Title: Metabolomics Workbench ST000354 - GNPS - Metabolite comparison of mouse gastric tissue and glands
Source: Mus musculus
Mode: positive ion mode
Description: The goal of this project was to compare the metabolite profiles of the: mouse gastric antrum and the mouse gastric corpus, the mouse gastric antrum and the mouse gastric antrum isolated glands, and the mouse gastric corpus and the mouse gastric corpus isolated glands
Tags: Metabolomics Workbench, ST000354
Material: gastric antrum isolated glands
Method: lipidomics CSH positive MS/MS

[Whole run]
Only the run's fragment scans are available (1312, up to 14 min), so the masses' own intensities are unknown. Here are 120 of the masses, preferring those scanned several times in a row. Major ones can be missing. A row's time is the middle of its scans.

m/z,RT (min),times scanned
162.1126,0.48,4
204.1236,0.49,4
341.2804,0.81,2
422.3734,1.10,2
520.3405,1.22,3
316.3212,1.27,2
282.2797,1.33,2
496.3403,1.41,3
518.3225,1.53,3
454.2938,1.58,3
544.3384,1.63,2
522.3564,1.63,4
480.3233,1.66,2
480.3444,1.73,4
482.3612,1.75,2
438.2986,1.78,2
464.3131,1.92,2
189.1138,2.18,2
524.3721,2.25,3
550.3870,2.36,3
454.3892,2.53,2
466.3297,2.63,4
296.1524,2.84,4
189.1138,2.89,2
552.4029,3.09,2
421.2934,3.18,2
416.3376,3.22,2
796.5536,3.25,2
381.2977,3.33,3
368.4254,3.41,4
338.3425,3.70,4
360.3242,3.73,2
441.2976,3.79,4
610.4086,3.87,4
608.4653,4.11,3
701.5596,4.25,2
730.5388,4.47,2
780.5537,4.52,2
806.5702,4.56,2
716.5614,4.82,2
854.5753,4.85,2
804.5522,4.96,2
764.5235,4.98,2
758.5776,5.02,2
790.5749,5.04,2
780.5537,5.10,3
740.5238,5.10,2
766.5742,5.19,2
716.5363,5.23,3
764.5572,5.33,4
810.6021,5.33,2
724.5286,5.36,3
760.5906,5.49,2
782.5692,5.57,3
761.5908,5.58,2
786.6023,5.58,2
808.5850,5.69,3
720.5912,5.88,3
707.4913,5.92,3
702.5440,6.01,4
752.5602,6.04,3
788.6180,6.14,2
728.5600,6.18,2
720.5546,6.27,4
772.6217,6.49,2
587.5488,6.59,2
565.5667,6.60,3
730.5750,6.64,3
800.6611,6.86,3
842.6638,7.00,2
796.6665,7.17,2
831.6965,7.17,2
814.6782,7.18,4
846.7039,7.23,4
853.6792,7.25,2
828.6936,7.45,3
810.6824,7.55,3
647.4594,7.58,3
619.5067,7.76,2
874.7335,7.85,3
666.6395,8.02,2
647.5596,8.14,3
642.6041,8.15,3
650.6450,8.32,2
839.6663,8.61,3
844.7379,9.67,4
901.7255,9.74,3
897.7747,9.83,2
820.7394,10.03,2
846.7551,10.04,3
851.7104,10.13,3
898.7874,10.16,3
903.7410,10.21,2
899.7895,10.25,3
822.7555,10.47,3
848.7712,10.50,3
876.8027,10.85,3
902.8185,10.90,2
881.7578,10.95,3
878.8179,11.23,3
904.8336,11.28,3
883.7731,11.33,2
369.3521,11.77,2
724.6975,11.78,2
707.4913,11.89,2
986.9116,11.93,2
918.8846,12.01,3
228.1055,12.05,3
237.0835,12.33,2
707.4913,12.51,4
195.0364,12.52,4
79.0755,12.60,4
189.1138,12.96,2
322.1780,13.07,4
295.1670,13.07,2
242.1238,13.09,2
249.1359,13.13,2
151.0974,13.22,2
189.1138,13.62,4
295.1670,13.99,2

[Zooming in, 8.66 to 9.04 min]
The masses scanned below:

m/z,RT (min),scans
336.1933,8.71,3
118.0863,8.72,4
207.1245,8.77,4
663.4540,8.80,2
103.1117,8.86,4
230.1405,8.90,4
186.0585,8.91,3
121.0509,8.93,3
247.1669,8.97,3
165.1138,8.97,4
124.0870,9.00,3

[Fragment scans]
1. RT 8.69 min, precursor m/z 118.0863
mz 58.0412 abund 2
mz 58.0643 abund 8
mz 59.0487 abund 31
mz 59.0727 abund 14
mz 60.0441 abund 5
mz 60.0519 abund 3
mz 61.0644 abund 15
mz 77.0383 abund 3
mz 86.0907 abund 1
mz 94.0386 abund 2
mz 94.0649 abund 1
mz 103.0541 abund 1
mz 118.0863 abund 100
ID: The ion is C5H12NO2+.
Possible structures for C5H12NO2 [M]+ (probability): methoxycarbonyl(trimethyl)azanium, COC(=O)[N+](C)(C)C (25%); C[N+](C)(C)COC=O (in silico) (4%); other (71%)
Assigned peaks: 58.0643 = C3H8N+ (C2H4O2 lost); 59.0487 = C3H7O+ (C2H5NO lost); 60.0441 = C2H6NO+ (C3H6O lost); 61.0644 = C3H9O+ (C2H3NO lost); 118.0863 = C5H12NO2+ (precursor)

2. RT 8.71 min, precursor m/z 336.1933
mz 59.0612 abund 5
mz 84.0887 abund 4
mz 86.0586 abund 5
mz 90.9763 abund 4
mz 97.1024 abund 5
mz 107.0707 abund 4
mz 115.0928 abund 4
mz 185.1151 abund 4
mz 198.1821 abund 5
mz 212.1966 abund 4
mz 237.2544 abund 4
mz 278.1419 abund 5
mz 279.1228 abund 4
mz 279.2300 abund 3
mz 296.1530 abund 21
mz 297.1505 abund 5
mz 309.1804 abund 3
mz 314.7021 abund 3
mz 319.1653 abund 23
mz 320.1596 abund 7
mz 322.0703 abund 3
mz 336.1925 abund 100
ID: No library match. No formula scored well. Losses from the precursor: NH3 to 319.1653. By mass alone: 107.0707 C4H11O3+.

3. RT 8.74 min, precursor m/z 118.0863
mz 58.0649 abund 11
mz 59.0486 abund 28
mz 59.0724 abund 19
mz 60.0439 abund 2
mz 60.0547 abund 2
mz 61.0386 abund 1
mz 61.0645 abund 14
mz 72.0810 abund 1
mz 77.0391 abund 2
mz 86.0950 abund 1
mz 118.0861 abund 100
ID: The ion is C5H12NO2+.
Possible structures for C5H12NO2 [M]+ (probability): methoxycarbonyl(trimethyl)azanium, COC(=O)[N+](C)(C)C (26%); C[N+](C)(C)COC=O (in silico) (4%); other (70%)
Assigned peaks: 58.0649 = C3H8N+ (C2H4O2 lost); 59.0486 = C3H7O+ (C2H5NO lost); 60.0439 = C2H6NO+ (C3H6O lost); 61.0645 = C3H9O+ (C2H3NO lost); 118.0861 = C5H12NO2+ (precursor)

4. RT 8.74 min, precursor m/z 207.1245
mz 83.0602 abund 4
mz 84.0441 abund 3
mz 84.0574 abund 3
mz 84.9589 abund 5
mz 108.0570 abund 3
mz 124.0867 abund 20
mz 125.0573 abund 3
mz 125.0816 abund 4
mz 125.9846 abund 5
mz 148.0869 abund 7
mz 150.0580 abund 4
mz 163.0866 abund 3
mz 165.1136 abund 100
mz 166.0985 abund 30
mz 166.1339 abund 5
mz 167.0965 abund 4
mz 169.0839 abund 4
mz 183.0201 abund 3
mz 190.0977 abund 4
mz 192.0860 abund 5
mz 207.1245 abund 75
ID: Ion C10H15N4O+, likely [M+H]+ of C10H14N4O; structure open.
Assigned peaks: 83.0602 = C4H7N2+; 124.0867 = C6H10N3+ (C4H5NO lost); 148.0869 = C8H10N3+ (C2H5NO lost); 165.1136 = C8H13N4+ (C2H2O lost); 207.1245 = C10H15N4O+ (precursor)

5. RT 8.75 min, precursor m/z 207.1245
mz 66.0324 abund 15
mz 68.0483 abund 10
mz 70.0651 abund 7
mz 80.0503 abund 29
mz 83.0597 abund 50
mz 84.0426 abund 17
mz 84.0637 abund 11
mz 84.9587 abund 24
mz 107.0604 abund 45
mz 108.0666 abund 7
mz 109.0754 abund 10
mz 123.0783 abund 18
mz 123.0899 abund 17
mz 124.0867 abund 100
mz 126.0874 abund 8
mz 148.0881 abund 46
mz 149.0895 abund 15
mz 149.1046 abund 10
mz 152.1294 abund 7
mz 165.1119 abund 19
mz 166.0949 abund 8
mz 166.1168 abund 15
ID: Ion C10H15N4O+, likely [M+H]+ of C10H14N4O; structure open. This scan alone may not settle the call.
Assigned peaks: 70.0651 = C4H8N+; 80.0503 = C5H6N+; 83.0597 = C4H7N2+; 107.0604 = C6H7N2+; 109.0754 = C6H9N2+ (C4H6N2O lost); 123.0783 = C6H9N3+•; 124.0867 = C6H10N3+ (C4H5NO lost)

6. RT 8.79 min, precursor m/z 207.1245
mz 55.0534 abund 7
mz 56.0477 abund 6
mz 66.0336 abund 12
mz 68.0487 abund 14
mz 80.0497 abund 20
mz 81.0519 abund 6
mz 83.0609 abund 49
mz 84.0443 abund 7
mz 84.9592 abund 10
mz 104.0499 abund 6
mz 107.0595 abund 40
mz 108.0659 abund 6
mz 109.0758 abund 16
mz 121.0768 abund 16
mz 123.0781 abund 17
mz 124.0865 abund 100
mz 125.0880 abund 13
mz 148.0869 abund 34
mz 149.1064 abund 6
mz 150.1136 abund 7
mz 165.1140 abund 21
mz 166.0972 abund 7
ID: The ion is C10H15N4O+.
Assigned peaks: 55.0534 = C4H7+; 66.0336 = C4H4N+; 68.0487 = C4H6N+; 80.0497 = C5H6N+; 83.0609 = C4H7N2+; 84.0443 = C4H6NO+; 104.0499 = C7H6N+; 107.0595 = C6H7N2+; 109.0758 = C6H9N2+ (C4H6N2O lost); 121.0768 = C7H9N2+ (C3H6N2O lost); 123.0781 = C6H9N3+•; 124.0865 = C6H10N3+ (C4H5NO lost); 148.0869 = C8H10N3+ (C2H5NO lost); 149.1064 = C9H13N2+ (CH2N2O lost); 165.1140 = C8H13N4+ (C2H2O lost); 166.0972 = C8H12N3O+ (C2H3N lost)

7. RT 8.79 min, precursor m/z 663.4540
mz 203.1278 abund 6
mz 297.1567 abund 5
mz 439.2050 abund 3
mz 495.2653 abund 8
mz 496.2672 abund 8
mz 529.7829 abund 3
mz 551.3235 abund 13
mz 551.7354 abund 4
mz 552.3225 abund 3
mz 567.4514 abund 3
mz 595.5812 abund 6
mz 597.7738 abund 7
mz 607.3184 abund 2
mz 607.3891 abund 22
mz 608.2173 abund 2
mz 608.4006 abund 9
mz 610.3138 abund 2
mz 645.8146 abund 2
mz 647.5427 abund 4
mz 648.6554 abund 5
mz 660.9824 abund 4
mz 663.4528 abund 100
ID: Tentatively Tris(2,4-di-tert-butylphenyl)phosphate, CC(C)(C)c1ccc(OP(=O)(Oc2ccc(C(C)(C)C)cc2C(C)(C)C)Oc2ccc(C(C)(C)C)cc2C(C)(C)C)c(C(C)(C)C)c1 or a related isomer (C42H63O4P, [M+H]+).

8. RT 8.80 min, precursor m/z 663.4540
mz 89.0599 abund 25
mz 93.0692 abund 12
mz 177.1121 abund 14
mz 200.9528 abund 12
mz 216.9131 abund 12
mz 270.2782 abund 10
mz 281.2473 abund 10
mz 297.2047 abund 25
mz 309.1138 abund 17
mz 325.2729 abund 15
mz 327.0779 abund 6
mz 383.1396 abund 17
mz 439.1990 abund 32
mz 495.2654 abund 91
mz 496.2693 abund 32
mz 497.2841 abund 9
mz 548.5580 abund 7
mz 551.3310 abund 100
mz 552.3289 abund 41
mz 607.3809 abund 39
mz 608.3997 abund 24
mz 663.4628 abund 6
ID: The ion is C42H64O4P+.

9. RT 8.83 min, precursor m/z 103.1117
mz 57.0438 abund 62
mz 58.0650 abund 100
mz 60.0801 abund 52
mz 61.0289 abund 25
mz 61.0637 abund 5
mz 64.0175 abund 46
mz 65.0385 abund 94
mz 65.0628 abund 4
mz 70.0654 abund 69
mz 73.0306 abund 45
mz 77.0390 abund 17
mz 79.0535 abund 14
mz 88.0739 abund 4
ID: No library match. No formula scored well. By mass alone: 60.0801 C3H10N+, 58.0650 C3H8N+.

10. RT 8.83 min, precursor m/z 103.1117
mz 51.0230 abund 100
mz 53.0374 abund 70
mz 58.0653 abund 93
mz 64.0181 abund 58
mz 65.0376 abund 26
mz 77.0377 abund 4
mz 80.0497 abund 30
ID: Ion C6H15O+, likely [M+H]+ of C6H14O; structure open. Much of the strong signal is not assigned to this ion.

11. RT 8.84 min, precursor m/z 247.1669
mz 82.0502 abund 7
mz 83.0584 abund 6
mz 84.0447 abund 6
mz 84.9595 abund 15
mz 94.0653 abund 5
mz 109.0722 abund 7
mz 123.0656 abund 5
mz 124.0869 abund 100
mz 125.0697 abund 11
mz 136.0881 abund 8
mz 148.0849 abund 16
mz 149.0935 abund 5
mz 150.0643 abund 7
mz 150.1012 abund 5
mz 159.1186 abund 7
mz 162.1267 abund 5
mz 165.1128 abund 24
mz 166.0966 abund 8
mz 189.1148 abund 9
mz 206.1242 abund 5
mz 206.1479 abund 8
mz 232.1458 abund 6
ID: Best ion formula, uncertain: C12H19N6+. Another ion of the same compound would help confirm this.
Assigned peaks: 94.0653 = C6H8N+; 123.0656 = C5H7N4+; 124.0869 = C6H10N3+; 165.1128 = C8H13N4+ (C4H6N2 lost)

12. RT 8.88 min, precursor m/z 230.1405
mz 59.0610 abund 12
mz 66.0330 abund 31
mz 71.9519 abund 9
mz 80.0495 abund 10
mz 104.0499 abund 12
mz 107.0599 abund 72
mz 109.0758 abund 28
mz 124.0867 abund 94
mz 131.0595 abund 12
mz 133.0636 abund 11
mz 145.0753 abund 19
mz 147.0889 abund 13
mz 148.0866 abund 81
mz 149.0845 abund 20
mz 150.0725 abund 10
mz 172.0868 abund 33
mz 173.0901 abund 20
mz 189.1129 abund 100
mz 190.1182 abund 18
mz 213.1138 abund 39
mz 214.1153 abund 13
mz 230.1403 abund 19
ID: Best ion formula, uncertain: C12H16N5+.
Assigned peaks: 59.0610 = C2H7N2+; 66.0330 = C4H4N+; 80.0495 = C5H6N+; 104.0499 = C7H6N+; 107.0599 = C6H7N2+; 109.0758 = C6H9N2+; 124.0867 = C6H10N3+; 131.0595 = C8H7N2+ (C4H9N3 lost); 133.0636 = C7H7N3+•; 145.0753 = C9H9N2+ (C3H7N3 lost); 148.0866 = C8H10N3+ (C4H6N2 lost); 172.0868 = C10H10N3+ (C2H6N2 lost); 189.1129 = C10H13N4+ (C2H3N lost); 213.1138 = C12H13N4+ (NH3 lost); 230.1403 = C12H16N5+ (precursor)

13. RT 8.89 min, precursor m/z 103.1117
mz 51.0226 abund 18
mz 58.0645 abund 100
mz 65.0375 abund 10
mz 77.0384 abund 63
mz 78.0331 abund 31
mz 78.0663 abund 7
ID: Best ion formula, uncertain: C6H15O+. This scan alone may not settle the call. Much of the strong signal is not assigned to this ion.

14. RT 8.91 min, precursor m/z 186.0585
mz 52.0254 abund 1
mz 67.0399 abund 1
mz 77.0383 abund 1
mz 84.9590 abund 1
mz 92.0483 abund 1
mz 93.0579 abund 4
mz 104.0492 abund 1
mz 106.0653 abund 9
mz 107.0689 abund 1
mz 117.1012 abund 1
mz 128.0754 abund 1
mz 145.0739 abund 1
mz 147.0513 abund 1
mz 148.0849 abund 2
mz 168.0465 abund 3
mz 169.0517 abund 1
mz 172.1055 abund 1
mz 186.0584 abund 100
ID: Ion C8H12NO2S+, likely [M+H]+ of C8H11NO2S; structure open. Likely class: Pyridines and derivatives. This scan alone may not settle the call.
Assigned peaks: 77.0383 = C6H5+; 93.0579 = C6H7N+•; 104.0492 = C7H6N+; 106.0653 = C7H8N+ (CH4O2S lost); 186.0584 = C8H12NO2S+ (precursor)

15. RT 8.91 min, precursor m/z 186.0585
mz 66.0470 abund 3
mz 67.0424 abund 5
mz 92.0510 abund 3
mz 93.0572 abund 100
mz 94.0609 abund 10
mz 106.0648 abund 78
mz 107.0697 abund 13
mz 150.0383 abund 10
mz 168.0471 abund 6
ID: Ion C8H12NO2S+, likely [M+H]+ of C8H11NO2S; structure open.
Assigned peaks: 93.0572 = C6H7N+•; 106.0648 = C7H8N+ (CH4O2S lost); 168.0471 = C8H10NOS+ (H2O lost)

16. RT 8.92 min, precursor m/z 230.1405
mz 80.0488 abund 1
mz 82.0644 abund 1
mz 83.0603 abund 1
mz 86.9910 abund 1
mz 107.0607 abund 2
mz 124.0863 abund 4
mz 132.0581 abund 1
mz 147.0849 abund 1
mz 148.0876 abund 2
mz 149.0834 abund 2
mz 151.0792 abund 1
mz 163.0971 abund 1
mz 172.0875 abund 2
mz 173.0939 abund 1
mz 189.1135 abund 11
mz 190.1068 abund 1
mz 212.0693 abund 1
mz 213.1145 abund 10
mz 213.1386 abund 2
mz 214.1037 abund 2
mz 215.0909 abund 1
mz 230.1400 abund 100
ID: Best ion formula, uncertain: C12H16N5+.
Assigned peaks: 80.0488 = C5H6N+; 82.0644 = C5H8N+; 83.0603 = C4H7N2+; 107.0607 = C6H7N2+; 124.0863 = C6H10N3+; 148.0876 = C8H10N3+ (C4H6N2 lost); 163.0971 = C8H11N4+ (C4H5N lost); 172.0875 = C10H10N3+ (C2H6N2 lost); 189.1135 = C10H13N4+ (C2H3N lost); 230.1400 = C12H16N5+ (precursor)

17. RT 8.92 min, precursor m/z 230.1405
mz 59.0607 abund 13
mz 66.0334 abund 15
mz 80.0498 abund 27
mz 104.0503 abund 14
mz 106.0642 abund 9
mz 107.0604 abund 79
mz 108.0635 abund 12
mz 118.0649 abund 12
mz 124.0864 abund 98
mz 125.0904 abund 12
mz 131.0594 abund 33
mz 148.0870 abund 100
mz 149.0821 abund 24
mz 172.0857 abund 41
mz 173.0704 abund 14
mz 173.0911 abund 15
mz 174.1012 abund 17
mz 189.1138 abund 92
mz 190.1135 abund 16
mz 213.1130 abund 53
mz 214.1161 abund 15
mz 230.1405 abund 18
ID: The ion is C12H16N5+. Likely class: Diazines.
Assigned peaks: 59.0607 = C2H7N2+; 66.0334 = C4H4N+; 80.0498 = C5H6N+; 104.0503 = C7H6N+; 106.0642 = C7H8N+; 107.0604 = C6H7N2+; 118.0649 = C8H8N+; 124.0864 = C6H10N3+; 131.0594 = C8H7N2+ (C4H9N3 lost); 148.0870 = C8H10N3+ (C4H6N2 lost); 149.0821 = C7H9N4+ (C5H7N lost); 173.0704 = C8H7N5+•; 189.1138 = C10H13N4+ (C2H3N lost); 213.1130 = C12H13N4+ (NH3 lost); 230.1405 = C12H16N5+ (precursor)

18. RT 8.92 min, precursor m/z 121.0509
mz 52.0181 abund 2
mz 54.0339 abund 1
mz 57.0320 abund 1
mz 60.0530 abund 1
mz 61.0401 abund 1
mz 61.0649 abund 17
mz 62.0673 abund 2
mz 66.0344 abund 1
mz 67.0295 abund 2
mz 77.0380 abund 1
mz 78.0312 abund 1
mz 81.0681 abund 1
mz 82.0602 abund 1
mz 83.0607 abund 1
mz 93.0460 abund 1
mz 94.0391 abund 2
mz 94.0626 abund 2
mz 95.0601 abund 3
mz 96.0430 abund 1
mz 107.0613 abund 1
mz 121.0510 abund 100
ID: Best ion formula, uncertain: C5H5N4+.

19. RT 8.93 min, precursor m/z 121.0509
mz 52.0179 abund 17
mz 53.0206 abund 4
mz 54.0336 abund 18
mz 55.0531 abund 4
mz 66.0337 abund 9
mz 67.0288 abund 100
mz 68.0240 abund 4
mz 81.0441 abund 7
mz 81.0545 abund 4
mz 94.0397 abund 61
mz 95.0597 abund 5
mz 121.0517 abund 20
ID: Tentatively Purine, c1ncc2nc[nH]c2n1 or a related isomer (C5H4N4, [M+H]+).
Possible structures for C5H4N4 [M+H]+ (probability): Purine, c1ncc2nc[nH]c2n1 (40%); other (60%)
Assigned peaks: 52.0179 = C3H2N+ (C2H3N3 lost); 54.0336 = C3H4N+ (C2HN3 lost); 66.0337 = C4H4N+ (CHN3 lost); 67.0288 = C3H3N2+ (C2H2N2 lost); 81.0441 = C4H5N2+ (CN2 lost); 94.0397 = C4H4N3+ (HCN lost); 121.0517 = C5H5N4+ (precursor)

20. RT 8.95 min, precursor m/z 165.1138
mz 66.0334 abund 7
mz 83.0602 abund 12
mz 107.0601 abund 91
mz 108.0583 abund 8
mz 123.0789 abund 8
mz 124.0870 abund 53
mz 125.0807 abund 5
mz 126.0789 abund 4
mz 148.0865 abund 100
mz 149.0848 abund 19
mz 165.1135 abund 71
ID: The ion is C8H13N4+.
Assigned peaks: 66.0334 = C4H4N+ (C4H9N3 lost); 83.0602 = C4H7N2+ (C4H6N2 lost); 107.0601 = C6H7N2+ (C2H6N2 lost); 124.0870 = C6H10N3+ (C2H3N lost); 148.0865 = C8H10N3+ (NH3 lost); 165.1135 = C8H13N4+ (precursor)

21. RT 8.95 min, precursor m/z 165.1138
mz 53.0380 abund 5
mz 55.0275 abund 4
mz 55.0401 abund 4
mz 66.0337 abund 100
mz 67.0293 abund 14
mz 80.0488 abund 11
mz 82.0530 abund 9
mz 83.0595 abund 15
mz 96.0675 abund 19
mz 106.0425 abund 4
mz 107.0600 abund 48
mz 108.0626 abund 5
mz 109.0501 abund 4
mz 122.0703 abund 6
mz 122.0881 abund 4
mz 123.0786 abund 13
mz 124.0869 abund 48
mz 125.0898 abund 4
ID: The ion is C8H13N4+.
Assigned peaks: 53.0380 = C4H5+; 66.0337 = C4H4N+ (C4H9N3 lost); 67.0293 = C3H3N2+ (C5H10N2 lost); 80.0488 = C5H6N+ (C3H7N3 lost); 83.0595 = C4H7N2+ (C4H6N2 lost); 107.0600 = C6H7N2+ (C2H6N2 lost); 109.0501 = C4H5N4+ (C4H8 lost); 122.0703 = C6H8N3+ (C2H5N lost); 123.0786 = C6H9N3+•; 124.0869 = C6H10N3+ (C2H3N lost)

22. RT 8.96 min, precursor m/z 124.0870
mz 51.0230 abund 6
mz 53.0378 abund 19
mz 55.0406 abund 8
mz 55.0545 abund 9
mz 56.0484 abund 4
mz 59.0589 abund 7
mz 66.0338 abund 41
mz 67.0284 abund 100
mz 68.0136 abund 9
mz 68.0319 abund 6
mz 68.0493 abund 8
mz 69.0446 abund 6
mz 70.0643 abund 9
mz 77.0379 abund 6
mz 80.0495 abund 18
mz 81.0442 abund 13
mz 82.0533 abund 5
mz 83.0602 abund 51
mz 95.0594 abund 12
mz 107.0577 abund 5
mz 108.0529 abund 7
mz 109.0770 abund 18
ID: The ion is C6H10N3+.
Assigned peaks: 51.0230 = C4H3+ (C2H7N3 lost); 53.0378 = C4H5+ (C2H5N3 lost); 55.0545 = C4H7+ (C2H3N3 lost); 66.0338 = C4H4N+ (C2H6N2 lost); 67.0284 = C3H3N2+ (C3H7N lost); 68.0493 = C4H6N+ (C2H4N2 lost); 69.0446 = C3H5N2+ (C3H5N lost); 70.0643 = C4H8N+ (C2H2N2 lost); 80.0495 = C5H6N+ (CH4N2 lost); 81.0442 = C4H5N2+ (C2H5N lost); 83.0602 = C4H7N2+ (C2H3N lost); 95.0594 = C5H7N2+ (CH3N lost)

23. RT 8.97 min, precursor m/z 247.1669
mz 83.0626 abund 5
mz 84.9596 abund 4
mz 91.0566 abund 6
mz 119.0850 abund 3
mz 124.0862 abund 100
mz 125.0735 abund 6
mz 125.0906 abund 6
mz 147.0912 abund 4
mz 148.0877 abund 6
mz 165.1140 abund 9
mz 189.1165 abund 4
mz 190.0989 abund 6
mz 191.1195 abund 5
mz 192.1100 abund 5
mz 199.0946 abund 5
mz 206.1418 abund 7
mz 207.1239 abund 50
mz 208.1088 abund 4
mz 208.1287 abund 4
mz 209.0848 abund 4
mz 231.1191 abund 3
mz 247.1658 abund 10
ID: The ion is C12H19N6+. This scan alone may not settle the call.
Assigned peaks: 124.0862 = C6H10N3+; 148.0877 = C8H10N3+ (C4H9N3 lost); 165.1140 = C8H13N4+ (C4H6N2 lost); 247.1658 = C12H19N6+ (precursor)

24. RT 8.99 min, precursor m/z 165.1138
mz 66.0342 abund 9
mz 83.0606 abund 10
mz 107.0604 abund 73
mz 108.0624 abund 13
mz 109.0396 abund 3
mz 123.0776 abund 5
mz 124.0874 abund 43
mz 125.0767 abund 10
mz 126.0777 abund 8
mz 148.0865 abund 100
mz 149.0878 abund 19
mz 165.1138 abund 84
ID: The ion is C8H13N4+.
Assigned peaks: 66.0342 = C4H4N+ (C4H9N3 lost); 83.0606 = C4H7N2+ (C4H6N2 lost); 107.0604 = C6H7N2+ (C2H6N2 lost); 124.0874 = C6H10N3+ (C2H3N lost); 148.0865 = C8H10N3+ (NH3 lost); 165.1138 = C8H13N4+ (precursor)

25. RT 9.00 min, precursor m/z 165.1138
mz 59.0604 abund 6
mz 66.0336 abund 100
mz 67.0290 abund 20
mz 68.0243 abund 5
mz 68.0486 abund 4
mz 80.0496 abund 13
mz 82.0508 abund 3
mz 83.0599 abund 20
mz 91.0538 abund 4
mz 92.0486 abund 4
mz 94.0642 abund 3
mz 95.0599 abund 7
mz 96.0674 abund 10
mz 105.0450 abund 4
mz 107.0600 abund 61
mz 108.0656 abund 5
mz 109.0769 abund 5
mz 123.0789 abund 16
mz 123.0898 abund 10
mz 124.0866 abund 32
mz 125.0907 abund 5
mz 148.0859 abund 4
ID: The ion is C8H13N4+.
Assigned peaks: 59.0604 = C2H7N2+; 66.0336 = C4H4N+ (C4H9N3 lost); 67.0290 = C3H3N2+ (C5H10N2 lost); 80.0496 = C5H6N+ (C3H7N3 lost); 83.0599 = C4H7N2+ (C4H6N2 lost); 95.0599 = C5H7N2+ (C3H6N2 lost); 105.0450 = C6H5N2+ (C2H8N2 lost); 107.0600 = C6H7N2+ (C2H6N2 lost); 109.0769 = C6H9N2+ (C2H4N2 lost); 123.0789 = C6H9N3+•; 124.0866 = C6H10N3+ (C2H3N lost)

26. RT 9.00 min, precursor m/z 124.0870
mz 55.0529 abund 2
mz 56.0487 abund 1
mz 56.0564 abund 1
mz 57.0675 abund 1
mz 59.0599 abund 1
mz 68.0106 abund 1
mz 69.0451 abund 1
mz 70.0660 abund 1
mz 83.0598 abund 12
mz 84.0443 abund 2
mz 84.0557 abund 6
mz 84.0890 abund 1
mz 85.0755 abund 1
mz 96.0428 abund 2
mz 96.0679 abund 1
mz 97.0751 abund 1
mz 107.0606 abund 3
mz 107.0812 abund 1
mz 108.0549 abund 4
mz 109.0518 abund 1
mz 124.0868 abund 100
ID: The ion is C6H10N3+.
Assigned peaks: 56.0487 = C3H6N+ (C3H4N2 lost); 59.0599 = C2H7N2+ (C4H3N lost); 69.0451 = C3H5N2+ (C3H5N lost); 70.0660 = C4H8N+ (C2H2N2 lost); 83.0598 = C4H7N2+ (C2H3N lost); 84.0557 = C3H6N3+ (C3H4 lost); 85.0755 = C4H9N2+ (C2HN lost); 97.0751 = C5H9N2+ (HCN lost); 107.0606 = C6H7N2+ (NH3 lost); 108.0549 = C5H6N3+ (CH4 lost); 124.0868 = C6H10N3+ (precursor)

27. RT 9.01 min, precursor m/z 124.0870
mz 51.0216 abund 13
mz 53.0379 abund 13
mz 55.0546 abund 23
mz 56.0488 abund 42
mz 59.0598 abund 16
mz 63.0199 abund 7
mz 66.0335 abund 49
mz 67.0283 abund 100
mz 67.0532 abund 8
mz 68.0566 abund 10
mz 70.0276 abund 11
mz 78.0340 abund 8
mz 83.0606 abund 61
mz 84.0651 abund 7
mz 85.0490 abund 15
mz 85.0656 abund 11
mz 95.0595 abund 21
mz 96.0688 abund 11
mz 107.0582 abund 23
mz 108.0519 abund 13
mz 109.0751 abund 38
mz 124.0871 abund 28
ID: The ion is C6H10N3+. Likely class: Diazines.
Assigned peaks: 53.0379 = C4H5+ (C2H5N3 lost); 55.0546 = C4H7+ (C2H3N3 lost); 56.0488 = C3H6N+ (C3H4N2 lost); 59.0598 = C2H7N2+ (C4H3N lost); 66.0335 = C4H4N+ (C2H6N2 lost); 67.0283 = C3H3N2+ (C3H7N lost); 67.0532 = C5H7+ (CH3N3 lost); 78.0340 = C5H4N+ (CH6N2 lost); 83.0606 = C4H7N2+ (C2H3N lost); 95.0595 = C5H7N2+ (CH3N lost); 124.0871 = C6H10N3+ (precursor)

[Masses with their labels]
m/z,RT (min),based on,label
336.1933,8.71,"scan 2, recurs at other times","no label (perhaps background, or a peak's tail)"
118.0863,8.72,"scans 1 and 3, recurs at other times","C5H12NO2+ (perhaps background, or a peak's tail)"
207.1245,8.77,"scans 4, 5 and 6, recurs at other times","probably C10H14N4O [M+H]+ (perhaps background, or a peak's tail)"
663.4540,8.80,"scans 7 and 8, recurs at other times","tentatively Tris(2,4-di-tert-butylphenyl)phosphate or an isomer, C42H63O4P [M+H]+, usually a lab contaminant (perhaps background, or a peak's tail)"
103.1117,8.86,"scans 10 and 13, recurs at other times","probably C6H14O [M+H]+ (the spectrum may be mixed) (perhaps background, or a peak's tail)"
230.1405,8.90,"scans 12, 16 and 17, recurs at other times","tentatively C12H16N5+ (perhaps background, or a peak's tail)"
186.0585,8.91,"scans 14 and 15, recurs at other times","probably C8H11NO2S [M+H]+ (perhaps background, or a peak's tail)"
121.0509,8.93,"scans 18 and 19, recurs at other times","tentatively Purine or an isomer, C5H4N4 [M+H]+ (perhaps background, or a peak's tail)"
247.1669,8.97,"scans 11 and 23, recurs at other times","tentatively C12H19N6+ (perhaps background, or a peak's tail)"
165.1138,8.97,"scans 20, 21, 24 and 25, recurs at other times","C8H13N4+ (perhaps background, or a peak's tail)"
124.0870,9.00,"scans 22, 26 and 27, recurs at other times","C6H10N3+ (perhaps background, or a peak's tail)"